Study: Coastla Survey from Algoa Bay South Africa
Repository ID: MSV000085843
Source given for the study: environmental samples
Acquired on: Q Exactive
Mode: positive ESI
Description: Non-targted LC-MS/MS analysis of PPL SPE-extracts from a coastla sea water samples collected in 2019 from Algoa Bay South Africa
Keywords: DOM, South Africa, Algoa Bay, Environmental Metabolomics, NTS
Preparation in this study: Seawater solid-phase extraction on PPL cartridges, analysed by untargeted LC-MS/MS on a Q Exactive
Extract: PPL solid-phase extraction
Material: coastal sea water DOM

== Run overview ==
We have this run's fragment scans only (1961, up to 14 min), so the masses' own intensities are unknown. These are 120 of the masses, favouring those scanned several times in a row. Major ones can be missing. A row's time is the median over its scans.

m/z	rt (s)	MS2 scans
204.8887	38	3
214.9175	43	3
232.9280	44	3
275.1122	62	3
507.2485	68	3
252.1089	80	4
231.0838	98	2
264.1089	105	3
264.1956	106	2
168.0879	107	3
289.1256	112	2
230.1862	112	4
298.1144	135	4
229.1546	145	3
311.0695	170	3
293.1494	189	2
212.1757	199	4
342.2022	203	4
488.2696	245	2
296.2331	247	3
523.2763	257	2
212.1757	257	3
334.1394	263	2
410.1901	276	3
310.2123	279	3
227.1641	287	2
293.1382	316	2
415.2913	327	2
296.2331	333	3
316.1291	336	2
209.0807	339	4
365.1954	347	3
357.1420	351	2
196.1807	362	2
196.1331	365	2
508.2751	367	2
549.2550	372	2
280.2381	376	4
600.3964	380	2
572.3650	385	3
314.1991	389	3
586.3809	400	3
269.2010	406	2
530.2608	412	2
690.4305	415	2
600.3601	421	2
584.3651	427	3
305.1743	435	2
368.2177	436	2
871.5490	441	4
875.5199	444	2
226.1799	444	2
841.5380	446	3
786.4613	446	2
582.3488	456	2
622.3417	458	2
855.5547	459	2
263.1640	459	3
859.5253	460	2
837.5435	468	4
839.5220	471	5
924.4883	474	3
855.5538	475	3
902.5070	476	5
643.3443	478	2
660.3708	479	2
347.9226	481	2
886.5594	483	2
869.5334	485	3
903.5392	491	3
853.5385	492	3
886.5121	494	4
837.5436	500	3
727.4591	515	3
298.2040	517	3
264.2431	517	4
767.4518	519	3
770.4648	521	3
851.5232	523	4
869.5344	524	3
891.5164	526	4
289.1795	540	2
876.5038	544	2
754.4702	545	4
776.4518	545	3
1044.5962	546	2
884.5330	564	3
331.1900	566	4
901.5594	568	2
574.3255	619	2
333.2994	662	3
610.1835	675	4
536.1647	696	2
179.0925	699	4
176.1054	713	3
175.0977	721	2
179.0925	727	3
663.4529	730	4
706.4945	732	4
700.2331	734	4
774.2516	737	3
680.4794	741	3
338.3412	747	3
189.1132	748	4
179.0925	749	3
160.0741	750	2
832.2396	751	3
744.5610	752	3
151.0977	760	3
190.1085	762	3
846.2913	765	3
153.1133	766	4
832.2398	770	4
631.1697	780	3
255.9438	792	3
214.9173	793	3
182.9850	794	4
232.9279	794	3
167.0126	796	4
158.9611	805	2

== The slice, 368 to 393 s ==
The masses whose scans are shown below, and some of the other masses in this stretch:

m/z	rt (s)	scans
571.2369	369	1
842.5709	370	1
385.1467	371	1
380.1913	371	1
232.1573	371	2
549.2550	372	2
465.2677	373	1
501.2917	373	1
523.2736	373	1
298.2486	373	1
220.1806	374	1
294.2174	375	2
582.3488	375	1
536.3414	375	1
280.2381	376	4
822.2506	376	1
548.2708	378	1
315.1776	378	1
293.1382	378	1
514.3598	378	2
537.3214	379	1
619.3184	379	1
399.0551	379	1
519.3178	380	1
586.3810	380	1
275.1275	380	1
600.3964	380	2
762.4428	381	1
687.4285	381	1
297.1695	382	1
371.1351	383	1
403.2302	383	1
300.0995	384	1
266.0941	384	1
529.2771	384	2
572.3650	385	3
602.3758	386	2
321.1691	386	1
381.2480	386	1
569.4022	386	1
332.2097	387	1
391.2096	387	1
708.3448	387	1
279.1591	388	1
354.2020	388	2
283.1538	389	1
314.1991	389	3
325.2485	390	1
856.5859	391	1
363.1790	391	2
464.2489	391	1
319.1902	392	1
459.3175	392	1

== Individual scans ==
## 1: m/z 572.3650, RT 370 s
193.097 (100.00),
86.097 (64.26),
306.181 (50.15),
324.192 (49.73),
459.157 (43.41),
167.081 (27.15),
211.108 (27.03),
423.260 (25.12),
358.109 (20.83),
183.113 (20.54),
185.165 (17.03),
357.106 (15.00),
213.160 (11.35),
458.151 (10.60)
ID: Best ion formula, uncertain: C27H50N5O8+. Confidence 0.63.
Assigned peaks: 86.097 C5H12N+; 167.081 C8H11N2O2+; 183.113 C9H15N2O2+; 185.165 C10H21N2O+; 193.097 C10H13N2O2+; 211.108 C10H15N2O3+; 213.160 C11H21N2O2+; 306.181 C16H24N3O3+; 324.192 C16H26N3O4+

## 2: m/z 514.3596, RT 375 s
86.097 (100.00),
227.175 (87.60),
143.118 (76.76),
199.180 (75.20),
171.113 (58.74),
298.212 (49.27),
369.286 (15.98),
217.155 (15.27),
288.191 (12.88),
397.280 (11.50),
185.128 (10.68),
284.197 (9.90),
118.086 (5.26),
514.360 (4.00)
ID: Likely formula C25H47N5O6 ([M+H]+, ion C25H48N5O6+). Confidence 0.95.
Assigned peaks: 86.097 C5H12N+; 118.086 C5H12NO2+; 143.118 C7H15N2O+; 171.113 C8H15N2O2+; 185.128 C9H17N2O2+; 199.180 C11H23N2O+; 217.155 C10H21N2O3+; 227.175 C12H23N2O2+; 284.197 C14H26N3O3+; 288.191 C13H26N3O4+; 298.212 C15H28N3O3+; 369.286 C19H37N4O3+; 397.280 C20H37N4O4+; 514.360 C25H48N5O6+ (precursor)

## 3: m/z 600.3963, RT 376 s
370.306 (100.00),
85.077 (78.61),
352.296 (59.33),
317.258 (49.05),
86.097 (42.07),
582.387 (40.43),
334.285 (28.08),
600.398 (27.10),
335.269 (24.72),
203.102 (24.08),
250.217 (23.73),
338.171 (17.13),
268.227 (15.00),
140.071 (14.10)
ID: Precursor loses H2O to 582.387. Tentative formulas, best first: C29H54N5O8+ 0.59. Top candidate: [M+H]+ of C29H53N5O8. If C29H54N5O8+: assigned ions: 582.387 C29H52N5O7+, 370.306 C20H40N3O3+, 352.296 C20H38N3O2+, 338.171 C16H24N3O5+, 334.285 C20H36N3O+, 250.217 C16H28NO+, 203.102 C8H15N2O4+, 140.071 C7H10NO2+, 86.097 C5H12N+, 85.077 C4H9N2+. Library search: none.

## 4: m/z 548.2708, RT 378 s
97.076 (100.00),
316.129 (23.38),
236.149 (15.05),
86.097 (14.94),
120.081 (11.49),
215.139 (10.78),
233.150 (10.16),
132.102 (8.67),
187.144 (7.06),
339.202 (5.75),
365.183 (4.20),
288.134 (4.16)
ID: Best ion formula, uncertain: C26H38N5O8+. Confidence 0.60.
Assigned peaks: 86.097 C5H12N+; 97.076 C5H9N2+; 120.081 C8H10N+; 132.102 C6H14NO2+; 187.144 C9H19N2O2+; 215.139 C10H19N2O3+; 233.150 C10H21N2O4+; 236.149 C10H22NO5+; 288.134 C15H18N3O3+; 316.129 C16H18N3O4+; 339.202 C15H31O8+; 365.183 C17H25N4O5+

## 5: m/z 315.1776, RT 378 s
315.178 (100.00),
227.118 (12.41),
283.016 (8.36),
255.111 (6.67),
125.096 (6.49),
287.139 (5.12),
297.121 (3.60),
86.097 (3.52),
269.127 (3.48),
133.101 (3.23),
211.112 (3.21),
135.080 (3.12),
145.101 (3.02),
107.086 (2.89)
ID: Low-mass fragments fit 135.080 C9H11O+, 133.101 C10H13+, 125.096 C8H13O+, 107.086 C8H11+, 86.097 C5H12N+. Formula: undetermined. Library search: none.

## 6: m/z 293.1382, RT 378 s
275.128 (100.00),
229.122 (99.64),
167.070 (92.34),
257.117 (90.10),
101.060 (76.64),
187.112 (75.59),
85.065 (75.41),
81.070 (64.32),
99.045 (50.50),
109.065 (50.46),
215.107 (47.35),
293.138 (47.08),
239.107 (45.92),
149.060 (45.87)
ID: The ion is C16H21O5+. Confidence 1.00.
Assigned peaks: 81.070 C6H9+; 85.065 C5H9O+; 99.045 C5H7O2+; 101.060 C5H9O2+; 109.065 C7H9O+; 149.060 C9H9O2+; 167.070 C9H11O3+; 187.112 C13H15O+; 215.107 C14H15O2+; 229.122 C15H17O2+; 239.107 C16H15O2+; 257.117 C16H17O3+; 275.128 C16H19O4+; 293.138 C16H21O5+ (precursor)

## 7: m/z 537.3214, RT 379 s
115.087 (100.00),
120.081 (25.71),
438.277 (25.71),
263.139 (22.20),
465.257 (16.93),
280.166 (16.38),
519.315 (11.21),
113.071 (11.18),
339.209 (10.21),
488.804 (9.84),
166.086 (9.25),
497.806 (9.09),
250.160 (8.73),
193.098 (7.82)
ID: Low-mass fragments fit 120.081 C8H10N+, 115.087 C5H11N2O+, 113.071 C5H9N2O+. Formula: undetermined. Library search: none.

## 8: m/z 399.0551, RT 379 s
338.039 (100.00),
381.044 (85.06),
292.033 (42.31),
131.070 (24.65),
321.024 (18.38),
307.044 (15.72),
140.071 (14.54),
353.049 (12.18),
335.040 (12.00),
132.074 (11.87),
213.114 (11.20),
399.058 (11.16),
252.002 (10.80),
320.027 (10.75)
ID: Best ion formula, uncertain: C16H20BrN2O5+. Confidence 0.58.
Assigned peaks: 131.070 C6H11O3+; 140.071 C7H10NO2+; 252.002 C11H11BrNO+; 292.033 C14H15BrNO+; 307.044 C14H16BrN2O+; 321.024 C14H14BrN2O2+; 335.040 C15H16BrN2O2+; 338.039 C15H17BrNO3+; 353.049 C15H18BrN2O3+; 381.044 C16H18BrN2O4+; 399.058 C16H20BrN2O5+ (precursor)

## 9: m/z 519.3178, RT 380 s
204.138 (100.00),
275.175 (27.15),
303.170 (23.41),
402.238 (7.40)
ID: Likely formula C27H42N4O6 ([M+H]+, ion C27H43N4O6+). Confidence 0.72.
Assigned peaks: 204.138 C13H18NO+; 275.175 C16H23N2O2+; 303.170 C17H23N2O3+

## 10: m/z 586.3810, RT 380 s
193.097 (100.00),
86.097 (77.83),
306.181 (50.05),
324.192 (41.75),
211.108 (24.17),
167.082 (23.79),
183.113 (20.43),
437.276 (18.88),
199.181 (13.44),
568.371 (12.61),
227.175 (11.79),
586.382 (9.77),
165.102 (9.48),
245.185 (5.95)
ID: Likely formula C28H51N5O8 ([M+H]+, ion C28H52N5O8+). Confidence 0.84.
Assigned peaks: 86.097 C5H12N+; 165.102 C9H13N2O+; 167.082 C8H11N2O2+; 183.113 C9H15N2O2+; 193.097 C10H13N2O2+; 199.181 C11H23N2O+; 211.108 C10H15N2O3+; 227.175 C12H23N2O2+; 306.181 C16H24N3O3+; 324.192 C16H26N3O4+; 437.276 C22H37N4O5+; 568.371 C28H50N5O7+; 586.382 C28H52N5O8+ (precursor)

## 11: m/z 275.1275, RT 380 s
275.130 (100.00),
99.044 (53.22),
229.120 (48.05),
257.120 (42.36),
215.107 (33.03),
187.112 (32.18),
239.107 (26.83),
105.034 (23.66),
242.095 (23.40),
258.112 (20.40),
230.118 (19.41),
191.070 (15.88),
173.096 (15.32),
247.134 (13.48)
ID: The ion is C16H19O4+. Confidence 0.98.
Assigned peaks: 99.044 C5H7O2+; 105.034 C7H5O+; 173.096 C12H13O+; 187.112 C13H15O+; 191.070 C11H11O3+; 215.107 C14H15O2+; 239.107 C16H15O2+; 242.095 C15H14O3+•; 247.134 C15H19O3+; 275.130 C16H19O4+ (precursor)

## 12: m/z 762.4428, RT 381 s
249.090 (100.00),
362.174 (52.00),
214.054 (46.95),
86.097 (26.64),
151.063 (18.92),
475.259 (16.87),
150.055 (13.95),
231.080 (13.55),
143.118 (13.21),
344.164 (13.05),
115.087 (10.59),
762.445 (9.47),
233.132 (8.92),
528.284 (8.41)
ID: Low-mass fragments fit 143.118 C7H15N2O+, 115.087 C5H11N2O+, 86.097 C5H12N+. Formula: undetermined. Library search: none.

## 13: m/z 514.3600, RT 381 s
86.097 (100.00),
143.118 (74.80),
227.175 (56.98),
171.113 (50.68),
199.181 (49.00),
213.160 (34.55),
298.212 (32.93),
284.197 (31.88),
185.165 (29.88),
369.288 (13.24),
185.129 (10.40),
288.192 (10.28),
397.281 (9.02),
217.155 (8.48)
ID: Likely formula C25H47N5O6 ([M+H]+, ion C25H48N5O6+). Confidence 0.96.
Assigned peaks: 86.097 C5H12N+; 143.118 C7H15N2O+; 171.113 C8H15N2O2+; 185.129 C9H17N2O2+; 185.165 C10H21N2O+; 199.181 C11H23N2O+; 213.160 C11H21N2O2+; 217.155 C10H21N2O3+; 227.175 C12H23N2O2+; 284.197 C14H26N3O3+; 288.192 C13H26N3O4+; 298.212 C15H28N3O3+; 397.281 C20H37N4O4+

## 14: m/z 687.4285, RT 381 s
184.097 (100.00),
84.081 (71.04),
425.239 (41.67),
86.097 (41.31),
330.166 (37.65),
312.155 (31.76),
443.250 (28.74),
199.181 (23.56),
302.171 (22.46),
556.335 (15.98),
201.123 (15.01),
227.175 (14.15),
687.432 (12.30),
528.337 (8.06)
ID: Likely formula C32H58N6O10 ([M+H]+, ion C32H59N6O10+). Confidence 0.97. Class: Carboxylic acids and derivatives.
Assigned peaks: 84.081 C5H10N+; 86.097 C5H12N+; 184.097 C9H14NO3+; 199.181 C11H23N2O+; 201.123 C9H17N2O3+; 227.175 C12H23N2O2+; 302.171 C13H24N3O5+; 312.155 C14H22N3O5+; 330.166 C14H24N3O6+; 443.250 C20H35N4O7+; 556.335 C26H46N5O8+; 687.432 C32H59N6O10+ (precursor)

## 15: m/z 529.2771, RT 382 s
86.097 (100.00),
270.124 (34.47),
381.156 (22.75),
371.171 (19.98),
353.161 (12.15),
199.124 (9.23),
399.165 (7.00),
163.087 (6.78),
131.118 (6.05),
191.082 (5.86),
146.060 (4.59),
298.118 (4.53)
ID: Low-mass fragments fit 131.118 C6H15N2O+, 86.097 C5H12N+. Tentative formulas, best first: C26H37N6O6+ 0.09. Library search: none.

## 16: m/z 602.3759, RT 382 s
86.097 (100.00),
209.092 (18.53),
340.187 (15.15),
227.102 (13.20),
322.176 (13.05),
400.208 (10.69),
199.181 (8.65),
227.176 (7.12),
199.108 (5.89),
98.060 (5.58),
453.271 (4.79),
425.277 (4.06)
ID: Likely formula C28H51N5O9 ([M+H]+, ion C28H52N5O9+). Confidence 0.97.
Assigned peaks: 86.097 C5H12N+; 98.060 C5H8NO+; 199.108 C9H15N2O3+; 199.181 C11H23N2O+; 209.092 C10H13N2O3+; 227.102 C10H15N2O4+; 227.176 C12H23N2O2+; 322.176 C16H24N3O4+; 340.187 C16H26N3O5+; 400.208 C18H30N3O7+; 453.271 C22H37N4O6+

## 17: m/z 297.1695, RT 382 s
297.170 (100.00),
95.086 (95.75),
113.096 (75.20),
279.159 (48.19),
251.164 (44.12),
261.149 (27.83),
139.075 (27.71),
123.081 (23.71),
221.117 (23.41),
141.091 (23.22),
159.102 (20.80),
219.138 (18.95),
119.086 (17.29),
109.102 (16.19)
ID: The ion is C16H25O5+. Confidence 1.00.
Assigned peaks: 95.086 C7H11+; 109.102 C8H13+; 113.096 C7H13O+; 119.086 C9H11+; 123.081 C8H11O+; 139.075 C8H11O2+; 141.091 C8H13O2+; 159.102 C8H15O3+; 219.138 C14H19O2+; 251.164 C15H23O3+; 261.149 C16H21O3+; 279.159 C16H23O4+; 297.170 C16H25O5+ (precursor)

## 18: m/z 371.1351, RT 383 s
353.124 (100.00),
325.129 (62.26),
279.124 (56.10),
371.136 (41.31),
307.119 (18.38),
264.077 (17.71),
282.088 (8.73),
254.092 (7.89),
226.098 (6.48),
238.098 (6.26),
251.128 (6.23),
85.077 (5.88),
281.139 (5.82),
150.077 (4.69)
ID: The ion is C18H19N4O5+. Confidence 0.91.
Assigned peaks: 85.077 C4H9N2+; 150.077 C5H12NO4+; 226.098 C13H12N3O+; 238.098 C14H12N3O+; 254.092 C14H12N3O2+; 264.077 C15H10N3O2+; 282.088 C15H12N3O3+; 307.119 C17H15N4O2+; 325.129 C17H17N4O3+; 353.124 C18H17N4O4+; 371.136 C18H19N4O5+ (precursor)

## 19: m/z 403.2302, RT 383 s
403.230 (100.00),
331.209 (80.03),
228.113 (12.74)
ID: Likely formula C18H36O8 ([M+Na]+, ion C18H36NaO8+). Confidence 0.92.
Possible structures for C18H36O8 [M+Na]+ (probability): CCC(C)COCCOCCOCCOCCOCCOCCC(=O)O 27%; CCCCCOCCOCCOCCOCCOCCOCCC(=O)O 22%; CC(O)COC(C)COC(C)COC(C)COC(C)COCCC(=O)O 5%; other 46%
Assigned peaks: 331.209 C15H32NaO6+; 403.230 C18H36NaO8+ (precursor)

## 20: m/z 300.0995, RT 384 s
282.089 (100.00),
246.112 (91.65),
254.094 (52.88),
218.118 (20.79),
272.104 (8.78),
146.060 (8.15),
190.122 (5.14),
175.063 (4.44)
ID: Likely formula C14H18ClNO4 ([M+H]+, ion C14H19ClNO4+). Confidence 0.78.
Assigned peaks: 146.060 C9H8NO+; 190.122 C12H16NO+; 218.118 C13H16NO2+; 246.112 C14H16NO3+; 254.094 C13H17ClNO2+; 272.104 C13H19ClNO3+; 282.089 C14H17ClNO3+

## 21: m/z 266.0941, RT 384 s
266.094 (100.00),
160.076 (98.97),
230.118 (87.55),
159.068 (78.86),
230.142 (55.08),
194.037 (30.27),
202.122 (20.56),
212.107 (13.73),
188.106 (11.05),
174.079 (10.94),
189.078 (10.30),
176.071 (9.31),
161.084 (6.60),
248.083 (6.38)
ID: Likely formula C14H16ClNO2 ([M+H]+, ion C14H17ClNO2+). Confidence 0.80.
Assigned peaks: 159.068 C10H9NO+•; 160.076 C10H10NO+; 176.071 C10H10NO2+; 189.078 C11H11NO2+•; 194.037 C10H9ClNO+; 202.122 C13H16NO+; 212.107 C14H14NO+; 230.118 C14H16NO2+; 266.094 C14H17ClNO2+ (precursor)

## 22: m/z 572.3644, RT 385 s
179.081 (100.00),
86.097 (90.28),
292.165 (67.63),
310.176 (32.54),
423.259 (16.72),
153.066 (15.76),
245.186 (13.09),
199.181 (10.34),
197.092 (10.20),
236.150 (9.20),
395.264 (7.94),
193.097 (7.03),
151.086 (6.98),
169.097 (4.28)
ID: Best ion formula, uncertain: C27H50N5O8+. Confidence 0.77.
Assigned peaks: 86.097 C5H12N+; 151.086 C8H11N2O+; 153.066 C7H9N2O2+; 169.097 C8H13N2O2+; 179.081 C9H11N2O2+; 193.097 C10H13N2O2+; 197.092 C9H13N2O3+; 199.181 C11H23N2O+; 236.150 C10H22NO5+; 245.186 C12H25N2O3+; 292.165 C15H22N3O3+; 310.176 C15H24N3O4+

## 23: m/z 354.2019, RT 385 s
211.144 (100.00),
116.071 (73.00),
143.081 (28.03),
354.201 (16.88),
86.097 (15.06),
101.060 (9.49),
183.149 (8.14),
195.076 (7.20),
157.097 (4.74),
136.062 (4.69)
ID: Best ion formula, uncertain: C17H28N3O5+. This spectrum alone may not be enough to confirm it. Confidence 0.59.
Assigned peaks: 86.097 C5H12N+; 101.060 C5H9O2+; 116.071 C5H10NO2+; 143.081 C6H11N2O2+; 157.097 C7H13N2O2+; 183.149 C10H19N2O+; 195.076 C9H11N2O3+; 211.144 C11H19N2O2+; 354.201 C17H28N3O5+ (precursor)

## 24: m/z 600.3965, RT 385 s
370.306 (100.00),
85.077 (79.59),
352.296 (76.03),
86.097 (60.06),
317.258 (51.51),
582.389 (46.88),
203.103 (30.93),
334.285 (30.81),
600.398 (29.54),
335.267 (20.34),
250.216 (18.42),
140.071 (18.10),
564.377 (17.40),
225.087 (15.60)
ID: Precursor loses 2 H2O to 564.377. Tentative formulas, best first: C29H54N5O8+ 0.62. Top candidate: [M+H]+ of C29H53N5O8. If C29H54N5O8+: peaks explained: 582.389 C29H52N5O7+, 564.377 C29H50N5O6+, 370.306 C20H40N3O3+, 352.296 C20H38N3O2+, 335.267 C15H35N4O4+, 334.285 C20H36N3O+, 225.087 C10H13N2O4+, 203.103 C8H15N2O4+, 140.071 C7H10NO2+, 86.097 C5H12N+, 85.077 C4H9N2+. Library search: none.

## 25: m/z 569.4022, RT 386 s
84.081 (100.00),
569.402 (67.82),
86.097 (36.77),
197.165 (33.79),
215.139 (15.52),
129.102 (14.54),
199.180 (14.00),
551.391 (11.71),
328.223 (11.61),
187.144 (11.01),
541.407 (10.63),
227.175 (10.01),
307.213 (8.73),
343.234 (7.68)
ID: Likely formula C28H52N6O6 ([M+H]+, ion C28H53N6O6+). Confidence 0.99.
Assigned peaks: 84.081 C5H10N+; 86.097 C5H12N+; 129.102 C6H13N2O+; 187.144 C9H19N2O2+; 197.165 C11H21N2O+; 199.180 C11H23N2O+; 215.139 C10H19N2O3+; 227.175 C12H23N2O2+; 343.234 C16H31N4O4+; 541.407 C27H53N6O5+; 551.391 C28H51N6O5+; 569.402 C28H53N6O6+ (precursor)

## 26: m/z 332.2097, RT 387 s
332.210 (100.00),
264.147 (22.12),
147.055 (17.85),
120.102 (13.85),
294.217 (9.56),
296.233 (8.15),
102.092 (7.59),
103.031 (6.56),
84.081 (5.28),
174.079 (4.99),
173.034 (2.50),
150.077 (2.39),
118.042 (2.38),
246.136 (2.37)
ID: Precursor loses C5H8 to 264.147. Low-mass fragments fit 150.077 C6H8N5+, 120.102 C5H14NO2+, 102.092 C5H12NO+, 84.081 C5H10N+. Formula: undetermined. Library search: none.

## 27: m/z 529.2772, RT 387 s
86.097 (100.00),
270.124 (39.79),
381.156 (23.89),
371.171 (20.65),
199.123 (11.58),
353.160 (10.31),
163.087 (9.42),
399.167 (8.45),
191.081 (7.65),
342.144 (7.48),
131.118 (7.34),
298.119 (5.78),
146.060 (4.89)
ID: Low-mass fragments fit 131.118 C6H15N2O+, 86.097 C5H12N+. Formula: undetermined. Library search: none.

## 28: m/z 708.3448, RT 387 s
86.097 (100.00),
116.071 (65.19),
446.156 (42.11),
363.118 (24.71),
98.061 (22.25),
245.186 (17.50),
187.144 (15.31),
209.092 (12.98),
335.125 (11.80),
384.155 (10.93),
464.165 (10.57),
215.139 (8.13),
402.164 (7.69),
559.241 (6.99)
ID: Low-mass fragments fit 116.071 C5H10NO2+, 98.061 C5H8NO+, 86.097 C5H12N+. Formula: undetermined. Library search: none.

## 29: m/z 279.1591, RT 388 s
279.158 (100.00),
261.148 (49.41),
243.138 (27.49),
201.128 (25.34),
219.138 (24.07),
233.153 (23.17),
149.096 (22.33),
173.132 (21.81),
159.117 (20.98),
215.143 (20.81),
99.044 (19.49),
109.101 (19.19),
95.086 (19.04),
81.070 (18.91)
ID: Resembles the [M+H-H2O]+ spectrum of artemisinin (CC1CCC2C(C)C(=O)OC3OC4(C)CCC1C32OO4, m/z 265.1434); the precursor differs by +CH2. 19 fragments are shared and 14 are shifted. Ion formula C16H23O4+. The link is tentative.
Assigned peaks: 81.070 C6H9+; 95.086 C7H11+; 109.101 C8H13+; 149.096 C10H13O+; 159.117 C12H15+; 173.132 C13H17+; 201.128 C14H17O+; 215.143 C15H19O+; 219.138 C14H19O2+; 233.153 C15H21O2+; 243.138 C16H19O2+; 261.148 C16H21O3+; 279.158 C16H23O4+ (precursor)

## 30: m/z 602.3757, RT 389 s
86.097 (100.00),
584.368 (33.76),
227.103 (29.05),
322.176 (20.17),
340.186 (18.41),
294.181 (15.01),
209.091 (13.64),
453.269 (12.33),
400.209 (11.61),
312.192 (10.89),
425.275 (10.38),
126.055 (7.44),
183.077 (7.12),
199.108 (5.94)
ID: Likely formula C28H51N5O9 ([M+H]+, ion C28H52N5O9+). Confidence 0.94.
Assigned peaks: 86.097 C5H12N+; 126.055 C6H8NO2+; 183.077 C8H11N2O3+; 199.108 C9H15N2O3+; 209.091 C8H11N5O2+•; 227.103 C10H15N2O4+; 294.181 C15H24N3O3+; 312.192 C15H26N3O4+; 400.209 C18H30N3O7+; 425.275 C20H41O9+; 584.368 C28H50N5O8+

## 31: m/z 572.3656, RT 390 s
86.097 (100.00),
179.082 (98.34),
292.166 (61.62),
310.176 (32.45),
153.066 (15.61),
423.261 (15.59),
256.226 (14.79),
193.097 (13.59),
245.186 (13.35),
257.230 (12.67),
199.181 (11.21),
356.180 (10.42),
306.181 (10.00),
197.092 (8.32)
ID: Best ion formula, uncertain: C27H50N5O8+. Confidence 0.77.
Assigned peaks: 86.097 C5H12N+; 153.066 C7H9N2O2+; 179.082 C9H11N2O2+; 193.097 C10H13N2O2+; 197.092 C9H13N2O3+; 199.181 C11H23N2O+; 245.186 C12H25N2O3+; 292.166 C15H22N3O3+; 306.181 C16H24N3O3+; 310.176 C15H24N3O4+; 423.261 C21H35N4O5+

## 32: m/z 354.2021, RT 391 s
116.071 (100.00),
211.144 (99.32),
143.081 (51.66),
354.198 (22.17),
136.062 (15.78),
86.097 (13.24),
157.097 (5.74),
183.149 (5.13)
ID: Tentative formulas, best first: C17H28N3O5+ 0.58. Top candidate: [M+H]+ of C17H27N3O5. If C17H28N3O5+: assigned product ions: 211.144 C11H19N2O2+, 183.149 C10H19N2O+, 157.097 C7H13N2O2+, 143.081 C6H11N2O2+, 136.062 C4H10NO4+, 116.071 C5H10NO2+, 86.097 C5H12N+. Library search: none.

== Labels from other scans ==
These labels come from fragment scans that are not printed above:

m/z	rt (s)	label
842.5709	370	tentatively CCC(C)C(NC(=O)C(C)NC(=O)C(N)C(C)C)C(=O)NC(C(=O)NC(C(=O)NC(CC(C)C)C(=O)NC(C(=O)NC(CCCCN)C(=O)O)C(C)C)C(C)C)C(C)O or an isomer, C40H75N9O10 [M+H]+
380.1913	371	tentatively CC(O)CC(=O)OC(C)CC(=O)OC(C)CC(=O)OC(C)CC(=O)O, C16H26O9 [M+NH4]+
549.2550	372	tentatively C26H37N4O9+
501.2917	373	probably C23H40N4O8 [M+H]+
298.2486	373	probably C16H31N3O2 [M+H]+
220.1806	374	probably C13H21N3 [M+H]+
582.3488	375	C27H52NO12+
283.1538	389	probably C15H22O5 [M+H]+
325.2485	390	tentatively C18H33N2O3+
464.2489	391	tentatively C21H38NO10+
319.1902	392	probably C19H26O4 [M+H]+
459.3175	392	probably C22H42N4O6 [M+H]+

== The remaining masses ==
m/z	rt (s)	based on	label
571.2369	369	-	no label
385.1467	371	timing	probably [M+Na]+ of the molecule that gives 380.1913 (C16H26O9)
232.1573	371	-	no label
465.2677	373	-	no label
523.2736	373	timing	probably [M+Na]+ of the molecule that gives 501.2917 (C23H40N4O8)
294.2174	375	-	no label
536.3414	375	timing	probably [M+Na]+ of the molecule that gives 514.3598 (C25H47N5O6)
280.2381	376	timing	probably [M+H-H2O]+ of the molecule that gives 298.2486 (C16H31N3O2)
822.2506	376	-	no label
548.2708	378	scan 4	tentatively C26H38N5O8+
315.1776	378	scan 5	no label
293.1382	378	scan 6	C16H21O5+
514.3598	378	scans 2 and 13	probably C25H47N5O6 [M+H]+
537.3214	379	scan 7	no label
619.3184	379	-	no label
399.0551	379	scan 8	tentatively C16H20BrN2O5+
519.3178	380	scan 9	probably C27H42N4O6 [M+H]+
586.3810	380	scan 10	probably C28H51N5O8 [M+H]+
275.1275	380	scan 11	C16H19O4+
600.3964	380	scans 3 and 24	no label
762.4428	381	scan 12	no label
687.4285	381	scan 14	probably C32H58N6O10 [M+H]+
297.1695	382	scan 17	C16H25O5+
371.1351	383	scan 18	C18H19N4O5+
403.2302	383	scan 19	probably C18H36O8 [M+Na]+
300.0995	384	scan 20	probably C14H18ClNO4 [M+H]+
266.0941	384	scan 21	probably C14H16ClNO2 [M+H]+
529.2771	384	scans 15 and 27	no label
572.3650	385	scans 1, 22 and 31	tentatively C27H50N5O8+
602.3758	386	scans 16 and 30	probably C28H51N5O9 [M+H]+
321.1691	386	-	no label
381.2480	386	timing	probably [M+H]+ of the molecule that gives 403.2302 (C18H36O8)
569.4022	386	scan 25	probably C28H52N6O6 [M+H]+
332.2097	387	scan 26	no label
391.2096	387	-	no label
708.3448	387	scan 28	no label
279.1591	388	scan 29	C16H23O4+
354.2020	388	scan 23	tentatively C17H28N3O5+
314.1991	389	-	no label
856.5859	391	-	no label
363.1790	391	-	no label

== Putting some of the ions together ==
- At 371 s, 2 masses probably come from one molecule, tentatively CC(O)CC(=O)OC(C)CC(=O)OC(C)CC(=O)OC(C)CC(=O)O (C16H26O9): 380.1913 [M+NH4]+ and 385.1467 [M+Na]+.
- At 373 s, 2 masses probably come from one molecule, C23H40N4O8: 501.2917 [M+H]+ and 523.2736 [M+Na]+.
- At 373 s, 2 masses probably come from one molecule, C16H31N3O2: 298.2486 [M+H]+ and 280.2381 [M+H-H2O]+.
- At 378 s, 2 masses probably come from one molecule, C25H47N5O6: 514.3598 [M+H]+ and 536.3414 [M+Na]+.
- At 383 s, 2 masses probably come from one molecule, C18H36O8: 403.2302 [M+Na]+ and 381.2480 [M+H]+.